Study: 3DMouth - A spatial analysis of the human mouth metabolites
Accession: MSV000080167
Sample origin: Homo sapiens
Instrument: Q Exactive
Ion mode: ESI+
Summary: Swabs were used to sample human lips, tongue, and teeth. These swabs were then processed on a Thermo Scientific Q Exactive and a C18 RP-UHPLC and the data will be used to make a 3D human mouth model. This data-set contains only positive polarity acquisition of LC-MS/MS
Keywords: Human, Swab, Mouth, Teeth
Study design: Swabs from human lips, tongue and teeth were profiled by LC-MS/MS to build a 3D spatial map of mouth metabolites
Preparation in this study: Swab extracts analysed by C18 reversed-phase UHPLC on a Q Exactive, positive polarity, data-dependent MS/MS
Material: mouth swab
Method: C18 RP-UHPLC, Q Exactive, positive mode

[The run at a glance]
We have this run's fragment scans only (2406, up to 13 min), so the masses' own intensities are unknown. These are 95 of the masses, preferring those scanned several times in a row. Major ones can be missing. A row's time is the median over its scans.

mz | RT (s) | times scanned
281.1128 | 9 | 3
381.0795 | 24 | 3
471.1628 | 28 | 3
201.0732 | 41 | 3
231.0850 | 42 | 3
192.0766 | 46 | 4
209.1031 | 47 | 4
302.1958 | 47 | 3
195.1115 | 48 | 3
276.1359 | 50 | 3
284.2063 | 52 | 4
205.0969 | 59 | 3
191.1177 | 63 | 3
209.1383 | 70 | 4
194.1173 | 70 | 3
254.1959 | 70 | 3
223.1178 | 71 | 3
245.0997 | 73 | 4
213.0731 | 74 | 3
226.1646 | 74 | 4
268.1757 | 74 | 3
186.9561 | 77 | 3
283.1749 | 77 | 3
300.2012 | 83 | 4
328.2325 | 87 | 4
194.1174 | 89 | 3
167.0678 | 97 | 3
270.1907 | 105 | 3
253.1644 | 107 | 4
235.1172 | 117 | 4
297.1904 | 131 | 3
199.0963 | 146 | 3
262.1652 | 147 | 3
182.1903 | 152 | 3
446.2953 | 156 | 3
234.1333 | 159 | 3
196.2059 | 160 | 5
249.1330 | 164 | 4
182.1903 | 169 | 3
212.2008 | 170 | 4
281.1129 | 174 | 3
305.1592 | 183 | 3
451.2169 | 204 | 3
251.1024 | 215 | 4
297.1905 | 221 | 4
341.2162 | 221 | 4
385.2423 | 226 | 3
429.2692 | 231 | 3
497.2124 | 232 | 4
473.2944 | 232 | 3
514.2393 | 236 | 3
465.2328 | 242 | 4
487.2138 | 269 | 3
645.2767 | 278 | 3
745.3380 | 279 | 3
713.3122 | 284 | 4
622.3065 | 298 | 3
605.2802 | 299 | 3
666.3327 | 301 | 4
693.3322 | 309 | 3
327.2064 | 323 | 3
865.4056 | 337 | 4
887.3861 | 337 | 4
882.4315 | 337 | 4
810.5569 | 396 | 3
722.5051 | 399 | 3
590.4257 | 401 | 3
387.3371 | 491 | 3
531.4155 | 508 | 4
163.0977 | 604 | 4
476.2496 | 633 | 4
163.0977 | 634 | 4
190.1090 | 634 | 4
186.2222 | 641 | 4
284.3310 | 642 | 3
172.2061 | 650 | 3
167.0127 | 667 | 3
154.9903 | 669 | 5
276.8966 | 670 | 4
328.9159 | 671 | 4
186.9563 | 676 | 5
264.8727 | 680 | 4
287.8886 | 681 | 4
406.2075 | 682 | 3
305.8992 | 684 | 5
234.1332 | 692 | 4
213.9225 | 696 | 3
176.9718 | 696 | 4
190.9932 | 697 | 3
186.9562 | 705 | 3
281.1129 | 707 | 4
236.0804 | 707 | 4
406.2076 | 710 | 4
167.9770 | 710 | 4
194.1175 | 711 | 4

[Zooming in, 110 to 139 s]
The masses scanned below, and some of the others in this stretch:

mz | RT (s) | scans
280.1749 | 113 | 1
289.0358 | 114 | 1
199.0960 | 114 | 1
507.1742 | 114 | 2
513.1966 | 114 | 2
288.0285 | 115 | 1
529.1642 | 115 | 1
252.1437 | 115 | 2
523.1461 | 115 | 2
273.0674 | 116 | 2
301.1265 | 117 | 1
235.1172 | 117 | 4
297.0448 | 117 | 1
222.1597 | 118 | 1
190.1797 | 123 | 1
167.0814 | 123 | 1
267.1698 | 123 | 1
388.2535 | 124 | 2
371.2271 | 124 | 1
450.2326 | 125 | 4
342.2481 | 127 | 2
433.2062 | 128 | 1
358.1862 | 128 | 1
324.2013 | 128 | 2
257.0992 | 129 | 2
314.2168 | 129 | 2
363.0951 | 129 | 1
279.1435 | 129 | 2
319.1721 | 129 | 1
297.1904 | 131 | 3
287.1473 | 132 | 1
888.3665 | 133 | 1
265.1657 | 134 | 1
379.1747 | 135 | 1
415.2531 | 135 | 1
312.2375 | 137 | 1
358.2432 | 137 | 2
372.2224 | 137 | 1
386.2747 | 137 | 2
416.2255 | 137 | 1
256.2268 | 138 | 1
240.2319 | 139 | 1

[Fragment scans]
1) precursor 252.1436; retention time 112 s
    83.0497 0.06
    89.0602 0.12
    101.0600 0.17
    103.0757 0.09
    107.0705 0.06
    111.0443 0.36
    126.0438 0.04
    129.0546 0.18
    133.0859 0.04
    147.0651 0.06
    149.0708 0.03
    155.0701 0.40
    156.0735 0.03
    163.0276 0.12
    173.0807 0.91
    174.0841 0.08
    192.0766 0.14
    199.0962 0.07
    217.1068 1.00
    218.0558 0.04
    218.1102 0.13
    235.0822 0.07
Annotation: Tentatively 6-[2-(2-hydroxyethoxy)ethoxy]-6-oxohexanoic acid, O=C(O)CCCCC(=O)OCCOCCO or a related isomer (C10H18O6, [M+NH4]+).
Chance of each structure for C10H18O6 [M+NH4]+:
- 6-[2-(2-hydroxyethoxy)ethoxy]-6-oxohexanoic acid, O=C(O)CCCCC(=O)OCCOCCO: 0.41
- bis(2-hydroxyethyl) hexanedioate, O=C(CCCCC(=O)OCCO)OCCO: 0.22
- bis(2-hydroxyethyl) 3-methylpentanedioate, CC(CC(=O)OCCO)CC(=O)OCCO: 0.04
- other: 0.33

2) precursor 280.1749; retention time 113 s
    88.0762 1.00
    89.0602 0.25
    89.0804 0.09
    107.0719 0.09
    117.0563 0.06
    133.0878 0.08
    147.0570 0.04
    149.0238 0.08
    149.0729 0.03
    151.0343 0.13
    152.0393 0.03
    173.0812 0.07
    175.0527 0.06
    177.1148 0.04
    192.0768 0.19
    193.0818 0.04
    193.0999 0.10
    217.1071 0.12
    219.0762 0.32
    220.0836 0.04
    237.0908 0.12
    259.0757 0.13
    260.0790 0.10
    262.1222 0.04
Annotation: Best ion formula, uncertain: C12H26NO6+. This scan alone may not settle the call.

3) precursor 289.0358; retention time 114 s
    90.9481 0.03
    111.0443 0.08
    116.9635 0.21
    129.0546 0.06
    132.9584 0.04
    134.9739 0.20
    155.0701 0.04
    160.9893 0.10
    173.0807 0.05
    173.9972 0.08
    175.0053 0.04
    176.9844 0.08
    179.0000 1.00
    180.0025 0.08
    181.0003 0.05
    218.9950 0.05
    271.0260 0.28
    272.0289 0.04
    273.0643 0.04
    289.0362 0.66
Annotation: Likely metal adduct ion.

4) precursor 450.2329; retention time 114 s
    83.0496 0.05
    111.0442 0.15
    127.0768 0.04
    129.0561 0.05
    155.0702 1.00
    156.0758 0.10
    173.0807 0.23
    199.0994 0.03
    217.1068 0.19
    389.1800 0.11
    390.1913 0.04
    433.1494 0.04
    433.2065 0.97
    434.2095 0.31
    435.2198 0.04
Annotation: Likely 1,4,7,14,17,20-hexaoxacyclohexacosane-8,13,21,26-tetrone, O=C1CCCCC(=O)OCCOCCOC(=O)CCCCC(=O)OCCOCCO1 (C20H32O10, [M+NH4]+).
Chance of each structure for C20H32O10 [M+NH4]+:
- 1,4,7,14,17,20-hexaoxacyclohexacosane-8,13,21,26-tetrone, O=C1CCCCC(=O)OCCOCCOC(=O)CCCCC(=O)OCCOCCO1: 0.74
- other: 0.26

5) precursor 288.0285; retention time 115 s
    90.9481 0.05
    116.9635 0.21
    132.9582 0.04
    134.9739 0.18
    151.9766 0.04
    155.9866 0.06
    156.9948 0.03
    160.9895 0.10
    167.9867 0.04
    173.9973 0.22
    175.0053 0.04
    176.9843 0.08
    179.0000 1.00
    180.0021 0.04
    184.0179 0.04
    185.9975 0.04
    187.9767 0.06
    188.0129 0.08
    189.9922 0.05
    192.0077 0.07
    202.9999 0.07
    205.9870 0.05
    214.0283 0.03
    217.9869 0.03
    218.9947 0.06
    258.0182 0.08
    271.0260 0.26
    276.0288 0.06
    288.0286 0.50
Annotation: Reads as iron adduct ion (FeC10H16O6+).

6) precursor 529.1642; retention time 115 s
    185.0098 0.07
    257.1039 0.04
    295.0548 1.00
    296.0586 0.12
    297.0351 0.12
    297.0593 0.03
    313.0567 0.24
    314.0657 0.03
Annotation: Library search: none. Tentative formulas, best first: C26H29N2O8S+, score 0.09.

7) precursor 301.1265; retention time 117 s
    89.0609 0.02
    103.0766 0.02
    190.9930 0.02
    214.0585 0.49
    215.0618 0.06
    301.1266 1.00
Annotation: C13H18N4NaO3+; most likely C13H18N4O3 as [M+Na]+. No structure assigned. Another ion of the same compound would help confirm this.

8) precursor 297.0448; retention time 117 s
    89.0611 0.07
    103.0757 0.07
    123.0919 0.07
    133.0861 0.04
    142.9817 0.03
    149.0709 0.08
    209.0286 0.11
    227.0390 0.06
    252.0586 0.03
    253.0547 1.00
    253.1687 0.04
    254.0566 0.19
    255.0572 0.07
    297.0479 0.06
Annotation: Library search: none. Tentative formulas, best first: C12H14N2O3PS+, score 0.14. Losses from the precursor: CO2 to 253.0547.

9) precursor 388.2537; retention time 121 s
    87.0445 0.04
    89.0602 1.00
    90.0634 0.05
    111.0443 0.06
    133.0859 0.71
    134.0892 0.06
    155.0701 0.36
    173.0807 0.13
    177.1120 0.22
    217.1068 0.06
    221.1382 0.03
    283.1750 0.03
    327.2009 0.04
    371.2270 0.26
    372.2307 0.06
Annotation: [M+NH4]+ of C16H34O9; best candidate, uncertain: Octaethylene glycol, OCCOCCOCCOCCOCCOCCOCCOCCO.
Chance of each structure for C16H34O9 [M+NH4]+:
- Octaethylene glycol, OCCOCCOCCOCCOCCOCCOCCOCCO: 0.54
- other: 0.46

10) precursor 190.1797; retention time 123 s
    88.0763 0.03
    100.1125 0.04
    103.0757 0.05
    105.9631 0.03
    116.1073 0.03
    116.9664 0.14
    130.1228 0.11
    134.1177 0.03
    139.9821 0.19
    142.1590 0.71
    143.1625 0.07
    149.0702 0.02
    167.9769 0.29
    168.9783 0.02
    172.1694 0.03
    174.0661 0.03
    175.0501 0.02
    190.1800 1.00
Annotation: C10H24NO2+; most likely C10H23NO2 as [M+H]+. No structure assigned.

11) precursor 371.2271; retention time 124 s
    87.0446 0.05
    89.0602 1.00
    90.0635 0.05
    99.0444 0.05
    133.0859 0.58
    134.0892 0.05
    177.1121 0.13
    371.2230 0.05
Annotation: Comes out with scan 9, and the two masses fit one molecule, C16H34O9, as [M+NH4]+ there and [M+H]+ here. Octaethylene glycol, OCCOCCOCCOCCOCCOCCOCCOCCO; C16H34O9, [M+H]+. No standard was run.
Chance of each structure for C16H34O9 [M+H]+:
- Octaethylene glycol, OCCOCCOCCOCCOCCOCCOCCOCCO: 0.92
- other: 0.08

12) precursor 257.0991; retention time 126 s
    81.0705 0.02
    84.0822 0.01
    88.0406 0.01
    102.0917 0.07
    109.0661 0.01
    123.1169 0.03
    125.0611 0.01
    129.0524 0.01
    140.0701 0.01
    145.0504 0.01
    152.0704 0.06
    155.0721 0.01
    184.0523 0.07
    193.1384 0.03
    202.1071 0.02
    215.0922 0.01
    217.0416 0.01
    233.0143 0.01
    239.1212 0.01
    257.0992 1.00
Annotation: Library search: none. No formula scored well. Fragments with one fitting formula: 88.0406 C3H6NO2+, 81.0705 C6H9+.

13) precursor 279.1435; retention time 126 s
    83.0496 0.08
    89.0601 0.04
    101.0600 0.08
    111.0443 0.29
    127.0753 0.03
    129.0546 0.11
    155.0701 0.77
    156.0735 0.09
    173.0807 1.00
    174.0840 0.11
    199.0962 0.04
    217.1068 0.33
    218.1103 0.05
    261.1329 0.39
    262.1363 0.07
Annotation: Tentatively O=C(CCCCC(=O)OCCOCCO)OCCO or a related isomer (C12H22O7, [M+H]+).
Chance of each structure for C12H22O7 [M+H]+:
- O=C(CCCCC(=O)OCCOCCO)OCCO: 0.27
- 6-[2-[2-(2-hydroxyethoxy)ethoxy]ethoxy]-6-oxohexanoic acid, O=C(O)CCCCC(=O)OCCOCCOCCO: 0.03
- other: 0.70

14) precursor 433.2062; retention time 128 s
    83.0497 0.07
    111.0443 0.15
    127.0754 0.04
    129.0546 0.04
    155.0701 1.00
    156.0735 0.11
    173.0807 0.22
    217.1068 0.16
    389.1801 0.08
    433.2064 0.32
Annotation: [M+H]+ of C20H32O10; best candidate, uncertain: 1,4,7,14,17,20-hexaoxacyclohexacosane-8,13,21,26-tetrone, O=C1CCCCC(=O)OCCOCCOC(=O)CCCCC(=O)OCCOCCO1.
Chance of each structure for C20H32O10 [M+H]+:
- 1,4,7,14,17,20-hexaoxacyclohexacosane-8,13,21,26-tetrone, O=C1CCCCC(=O)OCCOCCOC(=O)CCCCC(=O)OCCOCCO1: 0.67
- other: 0.33

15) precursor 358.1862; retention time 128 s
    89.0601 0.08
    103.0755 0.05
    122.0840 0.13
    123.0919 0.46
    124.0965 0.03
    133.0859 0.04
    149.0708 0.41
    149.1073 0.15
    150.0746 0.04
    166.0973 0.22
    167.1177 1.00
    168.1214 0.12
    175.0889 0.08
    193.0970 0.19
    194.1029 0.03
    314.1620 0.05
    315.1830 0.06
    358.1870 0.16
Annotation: C18H24N5O3+; most likely C18H23N5O3 as [M+H]+. No structure assigned.

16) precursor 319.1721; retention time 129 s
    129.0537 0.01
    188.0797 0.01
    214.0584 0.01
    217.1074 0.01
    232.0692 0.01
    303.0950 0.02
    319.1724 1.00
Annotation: Best ion formula, uncertain: C13H28NaO7+. Another ion of the same compound would help confirm this.

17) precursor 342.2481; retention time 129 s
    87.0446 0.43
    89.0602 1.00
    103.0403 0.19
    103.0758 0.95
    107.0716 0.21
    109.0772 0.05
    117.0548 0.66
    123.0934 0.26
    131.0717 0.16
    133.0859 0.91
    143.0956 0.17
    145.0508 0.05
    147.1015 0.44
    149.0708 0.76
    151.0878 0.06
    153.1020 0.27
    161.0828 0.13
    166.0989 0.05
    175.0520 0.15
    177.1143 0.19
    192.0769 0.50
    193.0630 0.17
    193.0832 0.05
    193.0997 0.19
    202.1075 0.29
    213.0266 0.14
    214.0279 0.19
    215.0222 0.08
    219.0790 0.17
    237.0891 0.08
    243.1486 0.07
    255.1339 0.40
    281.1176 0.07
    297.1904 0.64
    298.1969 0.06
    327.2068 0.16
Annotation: C15H36NO7+; most likely C15H32O7 as [M+NH4]+. No structure assigned. This scan alone may not settle the call.

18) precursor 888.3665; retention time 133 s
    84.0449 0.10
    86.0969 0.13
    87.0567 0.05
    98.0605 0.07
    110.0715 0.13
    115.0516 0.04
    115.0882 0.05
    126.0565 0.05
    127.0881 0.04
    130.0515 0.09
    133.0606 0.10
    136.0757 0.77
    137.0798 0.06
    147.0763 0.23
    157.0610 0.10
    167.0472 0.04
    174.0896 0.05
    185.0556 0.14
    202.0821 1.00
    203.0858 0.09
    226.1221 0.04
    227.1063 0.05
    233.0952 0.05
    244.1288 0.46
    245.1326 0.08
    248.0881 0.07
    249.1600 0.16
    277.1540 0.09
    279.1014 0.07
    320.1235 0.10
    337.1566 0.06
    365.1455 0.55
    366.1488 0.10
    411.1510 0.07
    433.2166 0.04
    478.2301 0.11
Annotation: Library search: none. No formula scored well. Fragments with one fitting formula: 147.0763 C5H11N2O3+, 86.0969 C5H12N+, 84.0449 C4H6NO+.

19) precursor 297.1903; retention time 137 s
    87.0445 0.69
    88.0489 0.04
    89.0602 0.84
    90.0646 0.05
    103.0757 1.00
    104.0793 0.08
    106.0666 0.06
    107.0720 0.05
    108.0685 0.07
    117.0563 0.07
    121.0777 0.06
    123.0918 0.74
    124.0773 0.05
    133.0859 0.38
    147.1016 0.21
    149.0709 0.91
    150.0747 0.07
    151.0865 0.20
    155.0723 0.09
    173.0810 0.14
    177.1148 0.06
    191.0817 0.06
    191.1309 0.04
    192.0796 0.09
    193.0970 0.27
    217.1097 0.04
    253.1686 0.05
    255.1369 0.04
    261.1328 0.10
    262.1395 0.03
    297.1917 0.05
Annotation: [M+H]+ of C13H28O7; best candidate, uncertain: hexaethylene glycol monomethyl ether, COCCOCCOCCOCCOCCOCCO.
Chance of each structure for C13H28O7 [M+H]+:
- hexaethylene glycol monomethyl ether, COCCOCCOCCOCCOCCOCCO: 0.62
- other: 0.38

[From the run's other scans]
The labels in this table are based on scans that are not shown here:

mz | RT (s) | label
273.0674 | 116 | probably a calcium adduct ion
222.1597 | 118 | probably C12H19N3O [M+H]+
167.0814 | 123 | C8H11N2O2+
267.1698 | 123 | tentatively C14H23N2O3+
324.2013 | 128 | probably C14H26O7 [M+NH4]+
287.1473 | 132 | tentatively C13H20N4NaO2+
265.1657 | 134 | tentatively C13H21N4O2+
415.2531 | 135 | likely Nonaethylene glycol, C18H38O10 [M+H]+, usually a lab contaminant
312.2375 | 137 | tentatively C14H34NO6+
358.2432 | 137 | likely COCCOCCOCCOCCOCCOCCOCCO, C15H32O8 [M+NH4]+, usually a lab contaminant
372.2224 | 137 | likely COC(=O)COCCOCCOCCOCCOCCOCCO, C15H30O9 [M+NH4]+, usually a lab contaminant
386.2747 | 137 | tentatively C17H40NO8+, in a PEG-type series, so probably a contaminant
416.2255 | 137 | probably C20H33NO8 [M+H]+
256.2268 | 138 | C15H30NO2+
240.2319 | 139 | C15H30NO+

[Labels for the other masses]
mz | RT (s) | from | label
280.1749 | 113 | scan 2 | tentatively C12H26NO6+
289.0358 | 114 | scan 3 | probably a metal adduct ion
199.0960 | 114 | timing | probably [M+H-2H2O]+ of the molecule that gives 252.1437 (C10H18O6), usually a lab contaminant
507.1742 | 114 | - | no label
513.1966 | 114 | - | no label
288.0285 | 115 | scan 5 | probably an iron adduct ion
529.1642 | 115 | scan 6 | no label
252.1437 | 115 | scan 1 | tentatively 6-[2-(2-hydroxyethoxy)ethoxy]-6-oxohexanoic acid or an isomer, C10H18O6 [M+NH4]+, usually a lab contaminant
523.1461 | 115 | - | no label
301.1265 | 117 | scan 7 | probably C13H18N4O3 [M+Na]+
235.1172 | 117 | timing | probably [M+H]+ of the molecule that gives 252.1437 (C10H18O6), usually a lab contaminant
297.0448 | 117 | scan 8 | no label
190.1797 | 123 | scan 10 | probably C10H23NO2 [M+H]+
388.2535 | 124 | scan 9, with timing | probably [M+NH4]+ of the molecule that gives 371.2271 (Octaethylene glycol), usually a lab contaminant
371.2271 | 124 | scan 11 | Octaethylene glycol, C16H34O9 [M+H]+, usually a lab contaminant
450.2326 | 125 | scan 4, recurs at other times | likely 1,4,7,14,17,20-hexaoxacyclohexacosane-8,13,21,26-tetrone, C20H32O10 [M+NH4]+, usually a lab contaminant (perhaps background, or a peak's tail)
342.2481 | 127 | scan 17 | probably C15H32O7 [M+NH4]+, in a PEG-type series, so probably a contaminant
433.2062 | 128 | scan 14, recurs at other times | tentatively 1,4,7,14,17,20-hexaoxacyclohexacosane-8,13,21,26-tetrone, C20H32O10 [M+H]+, usually a lab contaminant (perhaps background, or a peak's tail)
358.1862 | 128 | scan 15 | probably C18H23N5O3 [M+H]+
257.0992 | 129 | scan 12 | no label
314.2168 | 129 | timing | probably [M+NH4]+ of the molecule that gives 297.1904 (tentatively hexaethylene glycol monomethyl ether), usually a lab contaminant
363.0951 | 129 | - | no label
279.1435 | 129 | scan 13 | tentatively O=C(CCCCC(=O)OCCOCCO)OCCO or an isomer, C12H22O7 [M+H]+, usually a lab contaminant
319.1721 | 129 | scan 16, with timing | probably [M+Na]+ of the molecule that gives 297.1904 (tentatively hexaethylene glycol monomethyl ether), usually a lab contaminant
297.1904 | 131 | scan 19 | tentatively hexaethylene glycol monomethyl ether, C13H28O7 [M+H]+, usually a lab contaminant
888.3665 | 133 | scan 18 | no label
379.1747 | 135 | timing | probably [M+K]+ of the molecule that gives 358.2432 (likely COCCOCCOCCOCCOCCOCCOCCO), usually a lab contaminant

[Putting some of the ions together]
- At 115 s, 3 masses probably come from one molecule, tentatively 6-[2-(2-hydroxyethoxy)ethoxy]-6-oxohexanoic acid or an isomer (C10H18O6), usually a lab contaminant: 252.1437 [M+NH4]+, 235.1172 [M+H]+ and 199.0960 [M+H-2H2O]+.
- At 124 s, 2 masses probably come from one molecule, Octaethylene glycol (C16H34O9), usually a lab contaminant: 371.2271 [M+H]+ and 388.2535 [M+NH4]+.
- At 131 s, 3 masses probably come from one molecule, tentatively hexaethylene glycol monomethyl ether (C13H28O7), usually a lab contaminant: 297.1904 [M+H]+, 319.1721 [M+Na]+ and 314.2168 [M+NH4]+.
- At 137 s, 2 masses probably come from one molecule, likely COCCOCCOCCOCCOCCOCCOCCO (C15H32O8), usually a lab contaminant: 358.2432 [M+NH4]+ and 379.1747 [M+K]+.